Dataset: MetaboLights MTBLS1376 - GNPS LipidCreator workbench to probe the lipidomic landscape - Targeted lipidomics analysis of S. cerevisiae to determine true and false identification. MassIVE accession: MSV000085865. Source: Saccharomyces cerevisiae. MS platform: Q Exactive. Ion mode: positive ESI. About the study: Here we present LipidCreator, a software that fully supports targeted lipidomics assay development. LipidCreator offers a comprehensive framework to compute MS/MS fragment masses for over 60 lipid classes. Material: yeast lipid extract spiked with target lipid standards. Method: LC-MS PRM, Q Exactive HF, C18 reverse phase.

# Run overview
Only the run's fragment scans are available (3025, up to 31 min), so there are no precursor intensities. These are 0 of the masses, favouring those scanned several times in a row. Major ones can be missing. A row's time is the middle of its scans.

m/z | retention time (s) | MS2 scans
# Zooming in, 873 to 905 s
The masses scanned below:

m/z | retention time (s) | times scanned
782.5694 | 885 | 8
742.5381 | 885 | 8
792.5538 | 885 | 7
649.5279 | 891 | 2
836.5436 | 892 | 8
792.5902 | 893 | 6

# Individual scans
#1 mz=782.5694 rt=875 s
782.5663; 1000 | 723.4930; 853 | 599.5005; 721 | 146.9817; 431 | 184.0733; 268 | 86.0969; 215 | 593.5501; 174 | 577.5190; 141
[M+Na]+ of PC 34:1, C42H82NO8P.
Fragment ions: 782.5663: C42H82NNaO8P+ (precursor); 723.4930: C39H73NaO8P+ loss of C3H9N; 599.5005: C37H68NaO4+; 577.5190: C37H69O4+; 146.9817: C2H5NaO4P+; 86.0969: C5H12N+

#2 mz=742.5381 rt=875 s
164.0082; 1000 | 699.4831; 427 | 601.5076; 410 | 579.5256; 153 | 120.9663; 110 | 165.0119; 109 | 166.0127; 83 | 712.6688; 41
Tentative composition C41H77NO8P+. The call may need more than this one scan.

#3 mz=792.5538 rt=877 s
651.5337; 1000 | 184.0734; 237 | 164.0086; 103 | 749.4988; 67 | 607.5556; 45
Tentative composition C43H80NNaO8P+. Class: Glycerophospholipids.
Fragment ions: 164.0086: C2H8NNaO4P+

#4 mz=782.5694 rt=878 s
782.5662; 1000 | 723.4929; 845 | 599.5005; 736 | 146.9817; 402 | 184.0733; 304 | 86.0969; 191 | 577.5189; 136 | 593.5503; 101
[M+Na]+ of PC 34:1, C42H82NO8P.
Fragment ions: 782.5662: C42H82NNaO8P+ (precursor); 723.4929: C39H73NaO8P+ loss of C3H9N; 599.5005: C37H68NaO4+; 593.5503: C38H73O4+; 146.9817: C2H5NaO4P+; 86.0969: C5H12N+

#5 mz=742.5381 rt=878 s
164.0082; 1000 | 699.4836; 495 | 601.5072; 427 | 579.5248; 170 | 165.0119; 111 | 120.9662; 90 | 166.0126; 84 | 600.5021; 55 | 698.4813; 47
Tentative composition C41H77NO8P+. The call may need more than this one scan.

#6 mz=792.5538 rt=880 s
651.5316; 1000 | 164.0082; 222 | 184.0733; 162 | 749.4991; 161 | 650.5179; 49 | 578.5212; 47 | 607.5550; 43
Tentative composition C43H80NNaO8P+. Class: Glycerophospholipids.
Fragment ions: 749.4991: C40H73NNaO8P+•; 651.5316: C41H72NaO4+; 164.0082: C2H8NNaO4P+

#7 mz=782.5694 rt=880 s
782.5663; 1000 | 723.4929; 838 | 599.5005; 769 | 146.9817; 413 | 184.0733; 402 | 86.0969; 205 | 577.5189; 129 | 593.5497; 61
[M+Na]+ of PC 34:1, C42H82NO8P.
Fragment ions: 782.5663: C42H82NNaO8P+ (precursor); 723.4929: C39H73NaO8P+ loss of C3H9N; 599.5005: C37H68NaO4+; 146.9817: C2H5NaO4P+; 86.0969: C5H12N+

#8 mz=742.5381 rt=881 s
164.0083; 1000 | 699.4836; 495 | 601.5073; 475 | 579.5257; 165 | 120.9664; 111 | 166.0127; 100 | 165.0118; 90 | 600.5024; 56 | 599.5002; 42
Tentative composition C41H77NO8P+. The call may need more than this one scan.
Fragment ions: 699.4836: C38H70NO8P+•; 601.5073: C38H67NO4+•

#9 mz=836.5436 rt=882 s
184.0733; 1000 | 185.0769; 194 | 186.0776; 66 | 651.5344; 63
C46H79NO10P+; most likely C46H78NO10P as [M+H]+. No structure assigned. Class: Glycerophospholipids.

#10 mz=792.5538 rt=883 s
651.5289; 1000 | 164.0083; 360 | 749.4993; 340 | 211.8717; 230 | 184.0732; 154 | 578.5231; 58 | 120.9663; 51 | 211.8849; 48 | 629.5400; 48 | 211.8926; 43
Tentative composition C45H79NO8P+. This scan alone may not settle the call.
Fragment ions: 749.4993: C42H72NO8P+•

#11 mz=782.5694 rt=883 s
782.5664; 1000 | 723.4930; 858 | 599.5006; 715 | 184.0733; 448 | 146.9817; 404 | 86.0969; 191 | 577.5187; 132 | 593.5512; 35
[M+Na]+ of PC 34:1, C42H82NO8P.
Fragment ions: 782.5664: C42H82NNaO8P+ (precursor); 723.4930: C39H73NaO8P+ loss of C3H9N; 599.5006: C37H68NaO4+; 593.5512: C38H73O4+; 146.9817: C2H5NaO4P+; 86.0969: C5H12N+

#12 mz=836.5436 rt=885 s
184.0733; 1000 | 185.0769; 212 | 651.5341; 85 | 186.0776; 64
C46H79NO10P+; most likely C46H78NO10P as [M+H]+. No structure assigned. Class: Glycerophospholipids.

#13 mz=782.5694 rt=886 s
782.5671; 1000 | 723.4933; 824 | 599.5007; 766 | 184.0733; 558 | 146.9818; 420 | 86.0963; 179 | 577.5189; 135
[M+Na]+ of PC 34:1, C42H82NO8P.
Fragment ions: 782.5671: C42H82NNaO8P+ (precursor); 723.4933: C39H73NaO8P+ loss of C3H9N; 599.5007: C37H68NaO4+; 577.5189: C37H69O4+; 146.9818: C2H5NaO4P+; 86.0963: C5H12N+

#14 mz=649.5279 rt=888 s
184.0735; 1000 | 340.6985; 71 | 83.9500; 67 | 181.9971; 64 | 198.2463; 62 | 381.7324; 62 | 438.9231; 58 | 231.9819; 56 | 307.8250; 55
Level 3: SM 30:0;O2 | C35H73N2O6P | [M+H]+. Sum composition; the individual chains are not resolved.

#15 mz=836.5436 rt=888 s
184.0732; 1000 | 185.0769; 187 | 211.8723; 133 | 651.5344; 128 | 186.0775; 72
C46H79NO10P+; most likely C46H78NO10P as [M+H]+. No structure assigned. Class: Glycerophospholipids.

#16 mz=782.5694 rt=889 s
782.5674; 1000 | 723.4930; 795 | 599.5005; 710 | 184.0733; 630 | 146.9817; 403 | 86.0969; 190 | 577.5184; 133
[M+Na]+ of PC 34:1, C42H82NO8P.
Fragment ions: 782.5674: C42H82NNaO8P+ (precursor); 723.4930: C39H73NaO8P+ loss of C3H9N; 599.5005: C37H68NaO4+; 146.9817: C2H5NaO4P+; 86.0969: C5H12N+

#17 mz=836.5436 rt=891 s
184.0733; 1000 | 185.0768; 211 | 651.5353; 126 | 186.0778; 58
C46H79NO10P+; most likely C46H78NO10P as [M+H]+. No structure assigned. Class: Glycerophospholipids.
Fragment ions: 651.5353: C43H71O4+

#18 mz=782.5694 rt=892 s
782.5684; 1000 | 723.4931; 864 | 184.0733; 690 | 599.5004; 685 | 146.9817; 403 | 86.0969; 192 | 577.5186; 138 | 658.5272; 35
[M+Na]+ of PC 34:1, C42H82NO8P.
Fragment ions: 782.5684: C42H82NNaO8P+ (precursor); 723.4931: C39H73NaO8P+ loss of C3H9N; 599.5004: C37H68NaO4+; 146.9817: C2H5NaO4P+; 86.0969: C5H12N+

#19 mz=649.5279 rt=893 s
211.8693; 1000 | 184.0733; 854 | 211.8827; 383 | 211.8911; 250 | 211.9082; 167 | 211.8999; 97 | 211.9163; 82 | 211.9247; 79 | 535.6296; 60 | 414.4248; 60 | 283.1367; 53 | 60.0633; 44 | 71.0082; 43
Lipid: SM 30:0;O2 (C35H73N2O6P, [M+H]+). Sum composition; the individual chains are not resolved.

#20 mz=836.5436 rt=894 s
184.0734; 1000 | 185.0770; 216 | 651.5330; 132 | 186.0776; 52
C46H79NO10P+; most likely C46H78NO10P as [M+H]+. No structure assigned. Class: Glycerophospholipids.

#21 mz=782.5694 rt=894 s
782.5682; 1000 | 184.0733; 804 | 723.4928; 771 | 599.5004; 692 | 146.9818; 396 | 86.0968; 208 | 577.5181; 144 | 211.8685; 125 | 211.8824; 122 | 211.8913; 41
Ion formula C42H82NNaO8P+; adduct and structure open. Class: Glycerophospholipids.
Fragment ions: 782.5682: C42H82NNaO8P+ (precursor); 723.4928: C39H73NaO8P+ loss of C3H9N; 599.5004: C37H68NaO4+; 146.9818: C2H5NaO4P+; 86.0968: C5H12N+

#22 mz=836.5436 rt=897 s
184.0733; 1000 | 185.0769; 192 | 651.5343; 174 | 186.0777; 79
C46H79NO10P+; most likely C46H78NO10P as [M+H]+. No structure assigned. Class: Glycerophospholipids.

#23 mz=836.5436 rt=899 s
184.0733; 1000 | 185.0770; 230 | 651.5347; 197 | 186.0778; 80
C46H79NO10P+; most likely C46H78NO10P as [M+H]+. No structure assigned. This scan alone may not settle the call.

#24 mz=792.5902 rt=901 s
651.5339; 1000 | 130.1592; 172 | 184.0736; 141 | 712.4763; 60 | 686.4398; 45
Probably PC O-38:6, C46H82NO7P, as [M+H]+.
Fragment ions: 130.1592: C8H20N+

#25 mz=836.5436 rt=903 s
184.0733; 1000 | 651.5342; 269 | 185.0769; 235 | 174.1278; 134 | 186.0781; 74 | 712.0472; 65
C46H79NO10P+; most likely C46H78NO10P as [M+H]+. No structure assigned. Class: Glycerophospholipids.
Fragment ions: 174.1278: C12H16N+

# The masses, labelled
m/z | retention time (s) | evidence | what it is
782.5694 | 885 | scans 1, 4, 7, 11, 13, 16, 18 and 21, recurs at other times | PC 34:1, C42H82NO8P [M+Na]+ (perhaps background, or a peak's tail)
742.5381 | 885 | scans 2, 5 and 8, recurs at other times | tentatively C41H77NO8P+ (perhaps background, or a peak's tail)
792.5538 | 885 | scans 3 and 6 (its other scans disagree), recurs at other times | tentatively C43H80NNaO8P+ (perhaps background, or a peak's tail)
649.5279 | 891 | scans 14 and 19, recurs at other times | SM 30:0;O2, C35H73N2O6P [M+H]+ (perhaps background, or a peak's tail)
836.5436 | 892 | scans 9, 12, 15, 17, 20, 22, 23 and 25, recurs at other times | probably C46H78NO10P [M+H]+ (perhaps background, or a peak's tail)
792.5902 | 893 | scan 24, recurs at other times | likely PC O-38:6, C46H82NO7P [M+H]+ (perhaps background, or a peak's tail)